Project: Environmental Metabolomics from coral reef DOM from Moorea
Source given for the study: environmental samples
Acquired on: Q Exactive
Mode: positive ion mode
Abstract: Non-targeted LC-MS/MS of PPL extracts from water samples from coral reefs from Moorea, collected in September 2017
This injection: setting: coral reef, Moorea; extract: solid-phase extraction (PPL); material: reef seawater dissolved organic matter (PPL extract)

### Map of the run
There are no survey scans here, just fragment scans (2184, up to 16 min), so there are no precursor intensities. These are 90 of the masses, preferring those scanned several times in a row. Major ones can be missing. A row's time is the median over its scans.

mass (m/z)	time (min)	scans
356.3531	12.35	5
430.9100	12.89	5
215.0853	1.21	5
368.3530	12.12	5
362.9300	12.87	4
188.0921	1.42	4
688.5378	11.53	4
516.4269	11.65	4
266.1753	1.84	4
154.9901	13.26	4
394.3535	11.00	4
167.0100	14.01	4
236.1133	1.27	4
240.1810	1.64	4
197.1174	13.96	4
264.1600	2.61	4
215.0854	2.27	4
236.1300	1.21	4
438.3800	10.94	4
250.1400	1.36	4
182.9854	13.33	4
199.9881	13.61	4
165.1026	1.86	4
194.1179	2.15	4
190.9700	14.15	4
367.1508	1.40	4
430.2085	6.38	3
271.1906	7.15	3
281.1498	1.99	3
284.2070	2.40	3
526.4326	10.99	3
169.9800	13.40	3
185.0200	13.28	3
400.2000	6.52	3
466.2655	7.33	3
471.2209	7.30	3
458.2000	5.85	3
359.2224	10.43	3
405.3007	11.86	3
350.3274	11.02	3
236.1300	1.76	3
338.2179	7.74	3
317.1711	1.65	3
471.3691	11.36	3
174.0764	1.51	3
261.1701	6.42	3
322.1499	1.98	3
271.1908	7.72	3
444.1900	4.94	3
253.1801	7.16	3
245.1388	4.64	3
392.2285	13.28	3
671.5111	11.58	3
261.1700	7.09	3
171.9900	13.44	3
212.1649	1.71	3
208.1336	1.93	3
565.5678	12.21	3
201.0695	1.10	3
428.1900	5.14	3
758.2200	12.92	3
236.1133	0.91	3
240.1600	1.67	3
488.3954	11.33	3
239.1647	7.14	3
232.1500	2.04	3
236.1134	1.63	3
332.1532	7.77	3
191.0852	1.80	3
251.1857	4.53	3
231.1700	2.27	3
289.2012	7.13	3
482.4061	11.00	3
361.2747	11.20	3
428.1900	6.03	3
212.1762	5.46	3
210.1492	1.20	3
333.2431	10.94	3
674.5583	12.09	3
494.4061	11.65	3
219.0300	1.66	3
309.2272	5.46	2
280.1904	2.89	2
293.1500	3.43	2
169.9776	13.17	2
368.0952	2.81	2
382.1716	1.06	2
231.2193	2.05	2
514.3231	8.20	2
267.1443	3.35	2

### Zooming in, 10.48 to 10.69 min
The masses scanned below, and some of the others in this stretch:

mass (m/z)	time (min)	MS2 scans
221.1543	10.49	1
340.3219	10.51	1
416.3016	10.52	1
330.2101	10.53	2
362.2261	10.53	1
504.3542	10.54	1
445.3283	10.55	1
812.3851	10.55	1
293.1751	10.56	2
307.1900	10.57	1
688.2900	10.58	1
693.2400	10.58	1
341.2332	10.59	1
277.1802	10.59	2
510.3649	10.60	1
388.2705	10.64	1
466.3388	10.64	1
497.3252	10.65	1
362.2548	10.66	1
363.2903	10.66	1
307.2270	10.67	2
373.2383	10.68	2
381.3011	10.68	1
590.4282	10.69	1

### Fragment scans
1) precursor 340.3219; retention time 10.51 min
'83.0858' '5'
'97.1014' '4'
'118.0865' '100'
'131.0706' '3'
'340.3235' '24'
Ion formula C21H42NO2+; adduct and structure open. Estimated probability 0.93.
Peak formulas, by exact mass:
83.0858 C6H11+
118.0865 C5H12NO2+
340.3235 C21H42NO2+ (precursor)

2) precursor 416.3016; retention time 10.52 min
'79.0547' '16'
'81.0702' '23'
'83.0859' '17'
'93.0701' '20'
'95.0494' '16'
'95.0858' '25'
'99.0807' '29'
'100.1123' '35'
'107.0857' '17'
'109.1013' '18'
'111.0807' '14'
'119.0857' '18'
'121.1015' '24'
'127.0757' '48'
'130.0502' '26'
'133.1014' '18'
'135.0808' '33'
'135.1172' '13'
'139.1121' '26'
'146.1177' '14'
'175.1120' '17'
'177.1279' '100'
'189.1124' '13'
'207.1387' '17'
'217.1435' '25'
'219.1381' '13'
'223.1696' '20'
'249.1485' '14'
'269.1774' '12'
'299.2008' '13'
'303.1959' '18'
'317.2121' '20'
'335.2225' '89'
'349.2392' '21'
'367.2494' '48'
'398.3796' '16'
Ion formula probably C22H42NO6+. Estimated probability 0.78.
Peak formulas, by exact mass:
79.0547 C6H7+
81.0702 C6H9+
83.0859 C6H11+
93.0701 C7H9+
95.0494 C6H7O+
95.0858 C7H11+
99.0807 C6H11O+
100.1123 C6H14N+
107.0857 C8H11+
109.1013 C8H13+
111.0807 C7H11O+
119.0857 C9H11+
121.1015 C9H13+
127.0757 C7H11O2+
130.0502 C5H8NO3+
133.1014 C10H13+
135.0808 C9H11O+
135.1172 C10H15+
139.1121 C9H15O+
146.1177 C7H16NO2+
175.1120 C12H15O+
177.1279 C12H17O+
189.1124 C9H17O4+
207.1387 C13H19O2+
217.1435 C11H21O4+ loss of C11H21NO2
219.1381 C14H19O2+
223.1696 C14H23O2+ loss of C8H19NO4
299.2008 C20H27O2+
303.1959 C19H27O3+
317.2121 C20H29O3+
335.2225 C20H31O4+
349.2392 C21H33O4+
367.2494 C21H35O5+

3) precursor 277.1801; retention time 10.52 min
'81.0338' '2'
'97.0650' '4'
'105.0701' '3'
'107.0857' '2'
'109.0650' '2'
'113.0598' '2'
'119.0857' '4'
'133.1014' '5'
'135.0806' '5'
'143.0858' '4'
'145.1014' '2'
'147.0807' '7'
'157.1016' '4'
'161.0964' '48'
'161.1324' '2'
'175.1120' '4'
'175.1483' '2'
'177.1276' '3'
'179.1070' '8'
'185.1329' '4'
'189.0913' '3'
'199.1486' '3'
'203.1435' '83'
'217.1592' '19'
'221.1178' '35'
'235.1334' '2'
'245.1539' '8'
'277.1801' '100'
Ion formula C17H25O3+; adduct and structure open. Estimated probability 1.00.
Peak formulas, by exact mass:
97.0650 C6H9O+ loss of C11H16O2
105.0701 C8H9+ loss of C9H16O3
119.0857 C9H11+ loss of C8H14O3
133.1014 C10H13+ loss of C7H12O3
135.0806 C9H11O+ loss of C8H14O2
143.0858 C11H11+ loss of C6H14O3
147.0807 C10H11O+ loss of C7H14O2
157.1016 C12H13+ loss of C5H12O3
161.0964 C11H13O+ loss of C6H12O2
175.1120 C12H15O+ loss of C5H10O2
179.1070 C11H15O2+ loss of C6H10O
185.1329 C14H17+ loss of C3H8O3
203.1435 C14H19O+ loss of C3H6O2
217.1592 C15H21O+ loss of C2H4O2
221.1178 C13H17O3+ loss of C4H8
245.1539 C16H21O2+ loss of CH4O
277.1801 C17H25O3+ (precursor)

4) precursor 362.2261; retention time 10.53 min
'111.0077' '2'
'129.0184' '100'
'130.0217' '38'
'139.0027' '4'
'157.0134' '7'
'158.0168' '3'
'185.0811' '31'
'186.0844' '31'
[M+H]+ of C18H32O7; best candidate, uncertain: Tributyl citrate, CCCCOC(=O)CC(O)(CC(=O)OCCCC)C(=O)OCCCC. The selected precursor is its M+1 isotope peak. Estimated probability 0.70.

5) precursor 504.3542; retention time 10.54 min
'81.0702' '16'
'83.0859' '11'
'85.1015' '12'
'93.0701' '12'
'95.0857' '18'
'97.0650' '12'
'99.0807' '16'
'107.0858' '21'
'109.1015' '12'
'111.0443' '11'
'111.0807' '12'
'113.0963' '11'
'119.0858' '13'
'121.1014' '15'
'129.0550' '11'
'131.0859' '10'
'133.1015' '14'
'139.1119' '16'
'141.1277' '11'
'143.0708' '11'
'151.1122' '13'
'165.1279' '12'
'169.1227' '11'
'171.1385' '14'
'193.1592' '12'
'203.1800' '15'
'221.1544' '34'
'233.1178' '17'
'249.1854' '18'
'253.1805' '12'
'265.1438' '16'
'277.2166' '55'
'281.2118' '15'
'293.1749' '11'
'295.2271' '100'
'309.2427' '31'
C26H50NO8+; most likely C26H46O8 as [M+NH4]+. No structure assigned. Estimated probability 0.81.
Peak formulas, by exact mass:
81.0702 C6H9+
83.0859 C6H11+
85.1015 C6H13+
93.0701 C7H9+
95.0857 C7H11+
97.0650 C6H9O+
99.0807 C6H11O+
107.0858 C8H11+
109.1015 C8H13+
111.0443 C6H7O2+
111.0807 C7H11O+
113.0963 C7H13O+
119.0858 C9H11+
121.1014 C9H13+
129.0550 C6H9O3+
131.0859 C10H11+
133.1015 C10H13+
139.1119 C9H15O+
141.1277 C9H17O+
143.0708 C7H11O3+
151.1122 C10H15O+
165.1279 C11H17O+
169.1227 C10H17O2+
171.1385 C10H19O2+
193.1592 C13H21O+
203.1800 C15H23+
221.1544 C14H21O2+
233.1178 C14H17O3+
249.1854 C16H25O2+
253.1805 C15H25O3+
265.1438 C15H21O4+
277.2166 C18H29O2+
281.2118 C17H29O3+
295.2271 C18H31O3+
309.2427 C19H33O3+ loss of C7H17NO5

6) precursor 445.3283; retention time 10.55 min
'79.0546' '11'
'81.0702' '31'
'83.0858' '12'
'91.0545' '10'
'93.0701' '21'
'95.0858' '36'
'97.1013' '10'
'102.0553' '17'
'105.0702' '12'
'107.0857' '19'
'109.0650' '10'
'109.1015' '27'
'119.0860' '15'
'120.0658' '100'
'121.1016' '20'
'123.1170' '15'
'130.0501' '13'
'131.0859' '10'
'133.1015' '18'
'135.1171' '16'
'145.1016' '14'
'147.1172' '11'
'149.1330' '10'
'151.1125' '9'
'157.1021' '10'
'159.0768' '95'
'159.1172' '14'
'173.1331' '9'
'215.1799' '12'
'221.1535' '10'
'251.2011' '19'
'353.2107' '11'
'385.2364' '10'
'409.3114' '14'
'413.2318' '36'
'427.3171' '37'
Ion C23H45N2O6+; neutral C23H44N2O6, RDBE 3; structure open.
Peak formulas, by exact mass:
79.0546 C6H7+
81.0702 C6H9+
83.0858 C6H11+
91.0545 C7H7+
93.0701 C7H9+
95.0858 C7H11+
97.1013 C7H13+
102.0553 C4H8NO2+
105.0702 C8H9+
107.0857 C8H11+
109.0650 C7H9O+
109.1015 C8H13+
119.0860 C9H11+
120.0658 C4H10NO3+
121.1016 C9H13+
123.1170 C9H15+
130.0501 C5H8NO3+
131.0859 C10H11+
133.1015 C10H13+
135.1171 C10H15+
145.1016 C11H13+
147.1172 C11H15+
149.1330 C11H17+
151.1125 C10H15O+
157.1021 C12H13+
159.0768 C6H11N2O3+
159.1172 C12H15+
173.1331 C13H17+
215.1799 C16H23+
221.1535 C14H21O2+
251.2011 C16H27O2+ loss of C7H18N2O4
427.3171 C23H43N2O5+ loss of H2O

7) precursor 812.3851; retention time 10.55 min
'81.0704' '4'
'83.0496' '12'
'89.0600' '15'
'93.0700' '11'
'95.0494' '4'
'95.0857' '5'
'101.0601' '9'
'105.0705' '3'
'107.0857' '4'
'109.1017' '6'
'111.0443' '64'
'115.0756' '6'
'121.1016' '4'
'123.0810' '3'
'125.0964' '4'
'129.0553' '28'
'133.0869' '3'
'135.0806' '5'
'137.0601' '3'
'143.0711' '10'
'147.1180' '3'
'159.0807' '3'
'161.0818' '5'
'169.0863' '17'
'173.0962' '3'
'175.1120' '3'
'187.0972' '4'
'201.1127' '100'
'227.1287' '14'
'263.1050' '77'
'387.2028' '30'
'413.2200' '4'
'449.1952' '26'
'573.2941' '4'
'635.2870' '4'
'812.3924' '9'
Small ions: 143.0711 C7H11O3+, 135.0806 C9H11O+, 129.0553 C6H9O3+, 115.0756 C6H11O2+, 111.0443 C6H7O2+, 109.1017 C8H13+, 101.0601 C5H9O2+, 93.0700 C7H9+, 89.0600 C4H9O2+, 83.0496 C5H7O+.

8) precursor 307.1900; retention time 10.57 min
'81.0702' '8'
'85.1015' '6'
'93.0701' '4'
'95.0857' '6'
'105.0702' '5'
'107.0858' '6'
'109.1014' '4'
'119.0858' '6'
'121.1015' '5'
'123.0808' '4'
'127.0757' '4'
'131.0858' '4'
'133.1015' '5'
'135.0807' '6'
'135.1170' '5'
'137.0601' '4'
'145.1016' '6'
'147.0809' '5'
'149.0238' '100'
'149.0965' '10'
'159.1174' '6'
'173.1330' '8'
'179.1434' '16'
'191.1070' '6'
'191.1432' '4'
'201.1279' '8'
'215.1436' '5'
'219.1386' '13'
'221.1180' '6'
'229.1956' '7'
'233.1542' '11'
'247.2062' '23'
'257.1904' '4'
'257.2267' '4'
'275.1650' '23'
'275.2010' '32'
Ion formula probably C18H27O4+. Estimated probability 0.85.
Peak formulas, by exact mass:
81.0702 C6H9+
85.1015 C6H13+
95.0857 C7H11+
105.0702 C8H9+
107.0858 C8H11+
109.1014 C8H13+ loss of C10H14O4
119.0858 C9H11+ loss of C9H16O4
121.1015 C9H13+ loss of C9H14O4
131.0858 C10H11+ loss of C8H16O4
133.1015 C10H13+ loss of C8H14O4
135.0807 C9H11O+ loss of C9H16O3
135.1170 C10H15+ loss of C8H12O4
145.1016 C11H13+ loss of C7H14O4
147.0809 C10H11O+ loss of C8H16O3
149.0238 C8H5O3+ loss of C10H22O
149.0965 C10H13O+ loss of C8H14O3
159.1174 C12H15+ loss of C6H12O4
173.1330 C13H17+ loss of C5H10O4
179.1434 C12H19O+ loss of C6H8O3
191.1070 C12H15O2+ loss of C6H12O2
201.1279 C14H17O+ loss of C4H10O3
215.1436 C15H19O+ loss of C3H8O3
219.1386 C14H19O2+ loss of C4H8O2
221.1180 C13H17O3+ loss of C5H10O
229.1956 C17H25+ loss of CH2O4
233.1542 C15H21O2+ loss of C3H6O2
275.1650 C17H23O3+ loss of CH4O

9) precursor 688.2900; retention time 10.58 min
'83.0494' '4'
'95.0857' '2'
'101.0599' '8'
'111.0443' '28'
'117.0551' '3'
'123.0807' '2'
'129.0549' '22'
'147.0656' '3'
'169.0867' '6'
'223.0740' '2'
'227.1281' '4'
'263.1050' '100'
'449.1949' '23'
Small ions: 169.0867 C9H13O3+, 129.0549 C6H9O3+, 111.0443 C6H7O2+, 101.0599 C5H9O2+.

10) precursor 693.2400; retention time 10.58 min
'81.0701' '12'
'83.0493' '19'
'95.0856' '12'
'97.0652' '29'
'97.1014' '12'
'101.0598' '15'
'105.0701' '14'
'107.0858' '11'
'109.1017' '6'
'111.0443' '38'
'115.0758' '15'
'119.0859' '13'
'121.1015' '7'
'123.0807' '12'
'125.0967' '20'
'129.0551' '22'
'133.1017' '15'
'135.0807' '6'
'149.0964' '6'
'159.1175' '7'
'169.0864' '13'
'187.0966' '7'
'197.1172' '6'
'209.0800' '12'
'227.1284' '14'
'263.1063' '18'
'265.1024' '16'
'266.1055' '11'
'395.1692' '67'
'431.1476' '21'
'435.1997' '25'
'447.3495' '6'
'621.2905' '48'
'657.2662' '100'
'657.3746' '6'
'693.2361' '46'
Small ions: 159.1175 C12H15+, 149.0964 C10H13O+, 135.0807 C9H11O+, 133.1017 C10H13+, 129.0551 C6H9O3+, 125.0967 C8H13O+, 123.0807 C8H11O+, 121.1015 C9H13+, 119.0859 C9H11+, 115.0758 C6H11O2+, 111.0443 C6H7O2+, 109.1017 C8H13+, 107.0858 C8H11+, 105.0701 C8H9+, 101.0598 C5H9O2+, 97.1014 C7H13+, 97.0652 C6H9O+, 95.0856 C7H11+, 83.0493 C5H7O+, 81.0701 C6H9+.

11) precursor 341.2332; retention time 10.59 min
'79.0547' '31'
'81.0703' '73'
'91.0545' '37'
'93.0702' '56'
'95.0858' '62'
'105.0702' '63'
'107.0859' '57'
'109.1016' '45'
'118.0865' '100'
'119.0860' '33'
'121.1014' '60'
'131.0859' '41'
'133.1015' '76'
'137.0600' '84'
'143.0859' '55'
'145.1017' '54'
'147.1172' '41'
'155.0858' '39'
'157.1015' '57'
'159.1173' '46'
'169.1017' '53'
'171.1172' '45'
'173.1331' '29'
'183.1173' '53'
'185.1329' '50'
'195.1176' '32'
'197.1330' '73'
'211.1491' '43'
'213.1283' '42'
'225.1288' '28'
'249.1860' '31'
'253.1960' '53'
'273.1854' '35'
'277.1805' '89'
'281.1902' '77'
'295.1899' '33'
C19H33O5+; most likely C19H32O5 as [M+H]+. No structure assigned. This scan alone may not settle the call. Estimated probability 0.84.
Peak formulas, by exact mass:
79.0547 C6H7+
81.0703 C6H9+
91.0545 C7H7+
93.0702 C7H9+
95.0858 C7H11+
105.0702 C8H9+
107.0859 C8H11+
109.1016 C8H13+
119.0860 C9H11+
121.1014 C9H13+
131.0859 C10H11+
133.1015 C10H13+
137.0600 C8H9O2+
143.0859 C11H11+
145.1017 C11H13+
147.1172 C11H15+ loss of C8H18O5
155.0858 C12H11+
157.1015 C12H13+
159.1173 C12H15+
169.1017 C13H13+
171.1172 C13H15+
173.1331 C13H17+
183.1173 C14H15+
185.1329 C14H17+
211.1491 C16H19+
249.1860 C16H25O2+ loss of C3H8O3
273.1854 C18H25O2+
277.1805 C17H25O3+
295.1899 C17H27O4+ loss of C2H6O

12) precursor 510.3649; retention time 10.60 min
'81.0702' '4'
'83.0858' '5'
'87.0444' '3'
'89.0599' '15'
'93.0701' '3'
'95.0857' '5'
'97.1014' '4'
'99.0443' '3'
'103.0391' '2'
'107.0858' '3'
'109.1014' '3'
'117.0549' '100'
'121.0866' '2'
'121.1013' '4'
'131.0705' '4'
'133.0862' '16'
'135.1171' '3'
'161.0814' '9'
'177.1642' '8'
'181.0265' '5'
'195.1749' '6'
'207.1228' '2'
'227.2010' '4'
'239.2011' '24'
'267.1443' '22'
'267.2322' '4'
C25H52NO9+; most likely C25H48O9 as [M+NH4]+. No structure assigned. Estimated probability 0.98.
Peak formulas, by exact mass:
81.0702 C6H9+
83.0858 C6H11+
89.0599 C4H9O2+
95.0857 C7H11+
97.1014 C7H13+
117.0549 C5H9O3+
133.0862 C6H13O3+
161.0814 C7H13O4+
177.1642 C13H21+
195.1749 C13H23O+
227.2010 C14H27O2+
239.2011 C15H27O2+
267.1443 C11H23O7+
267.2322 C17H31O2+

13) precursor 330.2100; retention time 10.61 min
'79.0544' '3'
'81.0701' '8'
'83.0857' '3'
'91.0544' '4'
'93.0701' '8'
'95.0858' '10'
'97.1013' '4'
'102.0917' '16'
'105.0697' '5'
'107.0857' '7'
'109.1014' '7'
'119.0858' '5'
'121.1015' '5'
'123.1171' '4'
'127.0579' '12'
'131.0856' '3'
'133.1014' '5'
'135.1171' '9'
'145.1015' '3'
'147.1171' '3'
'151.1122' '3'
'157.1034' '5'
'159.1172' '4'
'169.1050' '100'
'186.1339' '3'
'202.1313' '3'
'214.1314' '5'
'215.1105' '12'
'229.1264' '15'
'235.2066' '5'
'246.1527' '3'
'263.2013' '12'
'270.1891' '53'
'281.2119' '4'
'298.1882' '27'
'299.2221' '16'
C17H32NO3S+; most likely C17H31NO3S as [M+H]+. No structure assigned. Estimated probability 0.88.
Peak formulas, by exact mass:
81.0701 C6H9+
93.0701 C7H9+
95.0858 C7H11+
102.0917 C5H12NO+
105.0697 C8H9+
107.0857 C8H11+
109.1014 C8H13+
119.0858 C9H11+
121.1015 C9H13+
127.0579 C7H11S+
133.1014 C10H13+
135.1171 C10H15+ loss of C7H17NO3S
169.1050 C10H17S+ loss of C7H15NO3
215.1105 C11H19O2S+ loss of C6H13NO
229.1264 C12H21O2S+ loss of C5H11NO
235.2066 C16H27O+ loss of CH5NO2S
263.2013 C17H27O2+
270.1891 C15H28NOS+ loss of C2H4O2

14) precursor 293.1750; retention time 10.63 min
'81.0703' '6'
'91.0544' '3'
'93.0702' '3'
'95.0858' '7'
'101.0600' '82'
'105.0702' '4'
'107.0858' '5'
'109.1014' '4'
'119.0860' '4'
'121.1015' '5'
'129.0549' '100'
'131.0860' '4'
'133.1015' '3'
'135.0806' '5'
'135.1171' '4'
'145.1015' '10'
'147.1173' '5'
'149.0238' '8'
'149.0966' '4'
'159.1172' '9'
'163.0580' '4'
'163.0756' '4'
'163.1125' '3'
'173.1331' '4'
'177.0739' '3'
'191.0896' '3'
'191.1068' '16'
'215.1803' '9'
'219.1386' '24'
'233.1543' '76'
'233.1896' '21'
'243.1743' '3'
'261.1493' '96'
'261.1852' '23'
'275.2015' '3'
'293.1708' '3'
C17H25O4+; most likely C17H24O4 as [M+H]+. No structure assigned. Estimated probability 0.97.
Ranked candidates for C17H24O4 [M+H]+:
COC(=O)CCCC(=O)c1cc(C(C)C)c(OC)cc1C (0.11)
methyl 5-(4-ethoxy-2,3,6-trimethylphenyl)-5-oxopentanoate, CCOc1cc(C)c(C(=O)CCCC(=O)OC)c(C)c1C (0.06)
something else (0.83)
Peak formulas, by exact mass:
81.0703 C6H9+
95.0858 C7H11+ loss of C10H14O4
101.0600 C5H9O2+ loss of C12H16O2
107.0858 C8H11+ loss of C9H14O4
109.1014 C8H13+ loss of C9H12O4
119.0860 C9H11+ loss of C8H14O4
121.1015 C9H13+ loss of C8H12O4
129.0549 C6H9O3+ loss of C11H16O
135.0806 C9H11O+ loss of C8H14O3
145.1015 C11H13+ loss of C6H12O4
147.1173 C11H15+ loss of C6H10O4
149.0238 C8H5O3+ loss of C9H20O
159.1172 C12H15+ loss of C5H10O4
163.0756 C10H11O2+ loss of C7H14O2
173.1331 C13H17+ loss of C4H8O4
191.1068 C12H15O2+ loss of C5H10O2
215.1803 C16H23+ loss of CH2O4
219.1386 C14H19O2+ loss of C3H6O2
233.1543 C15H21O2+ loss of C2H4O2
261.1493 C16H21O3+ loss of CH4O

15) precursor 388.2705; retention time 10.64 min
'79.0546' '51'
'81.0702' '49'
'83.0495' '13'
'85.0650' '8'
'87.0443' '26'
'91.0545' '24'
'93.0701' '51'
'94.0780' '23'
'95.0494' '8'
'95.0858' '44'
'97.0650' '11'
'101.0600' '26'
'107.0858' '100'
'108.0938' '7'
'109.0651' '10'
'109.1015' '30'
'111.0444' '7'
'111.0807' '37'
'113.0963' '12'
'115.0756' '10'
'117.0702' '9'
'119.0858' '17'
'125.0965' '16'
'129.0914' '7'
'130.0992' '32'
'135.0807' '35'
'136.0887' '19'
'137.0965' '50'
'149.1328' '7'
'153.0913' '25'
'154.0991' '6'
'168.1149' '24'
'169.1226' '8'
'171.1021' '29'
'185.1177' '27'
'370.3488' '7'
C20H38NO6+; most likely C20H34O6 as [M+NH4]+. No structure assigned. Estimated probability 0.85.
Peak formulas, by exact mass:
79.0546 C6H7+
81.0702 C6H9+
83.0495 C5H7O+
85.0650 C5H9O+
87.0443 C4H7O2+
91.0545 C7H7+
93.0701 C7H9+
95.0494 C6H7O+
95.0858 C7H11+
97.0650 C6H9O+
101.0600 C5H9O2+
107.0858 C8H11+
109.0651 C7H9O+
109.1015 C8H13+
111.0444 C6H7O2+
111.0807 C7H11O+
113.0963 C7H13O+
115.0756 C6H11O2+
117.0702 C9H9+
119.0858 C9H11+
125.0965 C8H13O+
129.0914 C7H13O2+
135.0807 C9H11O+
136.0887 C9H12O+•
137.0965 C9H13O+
149.1328 C11H17+
153.0913 C9H13O2+
169.1226 C10H17O2+
171.1021 C9H15O3+
185.1177 C10H17O3+

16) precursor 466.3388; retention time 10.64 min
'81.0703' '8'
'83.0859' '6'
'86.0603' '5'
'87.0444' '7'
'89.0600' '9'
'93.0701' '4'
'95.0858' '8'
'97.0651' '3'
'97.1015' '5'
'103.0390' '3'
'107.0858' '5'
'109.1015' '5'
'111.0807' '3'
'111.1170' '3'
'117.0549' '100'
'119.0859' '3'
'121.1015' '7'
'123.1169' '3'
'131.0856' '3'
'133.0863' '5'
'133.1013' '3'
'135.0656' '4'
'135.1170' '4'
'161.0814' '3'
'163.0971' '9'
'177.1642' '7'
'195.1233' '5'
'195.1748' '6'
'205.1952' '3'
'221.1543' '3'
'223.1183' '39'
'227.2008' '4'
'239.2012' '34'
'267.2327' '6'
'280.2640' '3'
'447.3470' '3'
C23H48NO8+; most likely C23H44O8 as [M+NH4]+. No structure assigned. Estimated probability 0.98.
Peak formulas, by exact mass:
81.0703 C6H9+
83.0859 C6H11+
87.0444 C4H7O2+
89.0600 C4H9O2+
93.0701 C7H9+
95.0858 C7H11+
97.1015 C7H13+
107.0858 C8H11+
109.1015 C8H13+
117.0549 C5H9O3+
121.1015 C9H13+
133.0863 C6H13O3+
135.1170 C10H15+
163.0971 C7H15O4+
177.1642 C13H21+
195.1233 C8H19O5+
195.1748 C13H23O+
223.1183 C9H19O6+
239.2012 C15H27O2+

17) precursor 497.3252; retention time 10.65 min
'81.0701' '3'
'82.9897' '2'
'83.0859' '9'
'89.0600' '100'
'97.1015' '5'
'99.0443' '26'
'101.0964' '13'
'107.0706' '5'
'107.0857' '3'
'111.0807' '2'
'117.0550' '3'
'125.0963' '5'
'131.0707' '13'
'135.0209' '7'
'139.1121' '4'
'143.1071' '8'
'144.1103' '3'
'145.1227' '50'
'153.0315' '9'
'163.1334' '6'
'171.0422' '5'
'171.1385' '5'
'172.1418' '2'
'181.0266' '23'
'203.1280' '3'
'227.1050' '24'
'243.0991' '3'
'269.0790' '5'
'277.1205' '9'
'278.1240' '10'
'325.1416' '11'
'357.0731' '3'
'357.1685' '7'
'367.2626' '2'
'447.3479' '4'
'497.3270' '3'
Ion formula probably C24H50O8P+. Estimated probability 0.56.
Peak formulas, by exact mass:
83.0859 C6H11+
89.0600 C4H9O2+
97.1015 C7H13+
99.0443 C5H7O2+
101.0964 C6H13O+
107.0706 C4H11O3+
125.0963 C8H13O+
131.0707 C6H11O3+
135.0209 C4H8O3P+
139.1121 C9H15O+
143.1071 C8H15O2+
145.1227 C8H17O2+
153.0315 C4H10O4P+
163.1334 C8H19O3+
171.0422 C4H12O5P+
171.1385 C10H19O2+
181.0266 C5H10O5P+
227.1050 C8H20O5P+
269.0790 C9H18O7P+
325.1416 C13H26O7P+ loss of C11H24O
357.1685 C14H30O8P+ loss of C10H20
497.3270 C24H50O8P+ (precursor)

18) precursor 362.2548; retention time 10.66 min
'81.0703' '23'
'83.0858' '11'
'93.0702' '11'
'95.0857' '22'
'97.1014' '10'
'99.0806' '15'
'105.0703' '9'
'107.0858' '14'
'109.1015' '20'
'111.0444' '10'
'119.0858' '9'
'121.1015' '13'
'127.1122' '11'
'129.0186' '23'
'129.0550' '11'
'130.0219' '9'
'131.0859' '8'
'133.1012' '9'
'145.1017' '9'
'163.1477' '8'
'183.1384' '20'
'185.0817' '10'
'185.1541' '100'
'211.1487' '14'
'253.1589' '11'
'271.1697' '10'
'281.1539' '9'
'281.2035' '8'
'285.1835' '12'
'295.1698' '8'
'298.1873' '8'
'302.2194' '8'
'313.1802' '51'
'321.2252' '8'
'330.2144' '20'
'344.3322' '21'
C18H36NO6+; most likely C18H32O6 as [M+NH4]+. No structure assigned. Estimated probability 0.72.
Peak formulas, by exact mass:
81.0703 C6H9+
83.0858 C6H11+
93.0702 C7H9+
95.0857 C7H11+
97.1014 C7H13+
99.0806 C6H11O+
105.0703 C8H9+
107.0858 C8H11+
109.1015 C8H13+
111.0444 C6H7O2+
119.0858 C9H11+
121.1015 C9H13+
127.1122 C8H15O+
129.0186 C5H5O4+
129.0550 C6H9O3+
131.0859 C10H11+
133.1012 C10H13+
145.1017 C11H13+
163.1477 C12H19+
183.1384 C11H19O2+ loss of C7H17NO4
185.0817 C9H13O4+
185.1541 C11H21O2+ loss of C7H15NO4

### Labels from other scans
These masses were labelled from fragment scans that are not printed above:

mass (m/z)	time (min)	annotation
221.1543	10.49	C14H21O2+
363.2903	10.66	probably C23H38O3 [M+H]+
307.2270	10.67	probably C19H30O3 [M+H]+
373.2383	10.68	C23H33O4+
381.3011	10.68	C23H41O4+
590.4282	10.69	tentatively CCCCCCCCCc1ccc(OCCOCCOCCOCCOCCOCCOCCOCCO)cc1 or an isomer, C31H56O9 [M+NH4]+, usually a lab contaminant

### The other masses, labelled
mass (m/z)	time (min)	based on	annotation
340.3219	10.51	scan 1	C21H42NO2+
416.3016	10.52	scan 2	tentatively C22H42NO6+
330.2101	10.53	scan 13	probably C17H31NO3S [M+H]+
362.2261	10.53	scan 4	perhaps an isotope peak of C18H33O7+
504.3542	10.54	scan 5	probably C26H46O8 [M+NH4]+
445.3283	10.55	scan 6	C23H45N2O6+
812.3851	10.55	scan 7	no label
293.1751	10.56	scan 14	probably C17H24O4 [M+H]+
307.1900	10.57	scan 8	tentatively C18H27O4+
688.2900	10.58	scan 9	no label
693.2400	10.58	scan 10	no label
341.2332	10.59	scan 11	probably C19H32O5 [M+H]+
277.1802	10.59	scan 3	C17H25O3+
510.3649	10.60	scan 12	probably C25H48O9 [M+NH4]+
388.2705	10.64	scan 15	probably C20H34O6 [M+NH4]+
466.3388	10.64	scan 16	probably C23H44O8 [M+NH4]+
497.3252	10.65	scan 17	tentatively C24H50O8P+
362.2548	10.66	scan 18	probably C18H32O6 [M+NH4]+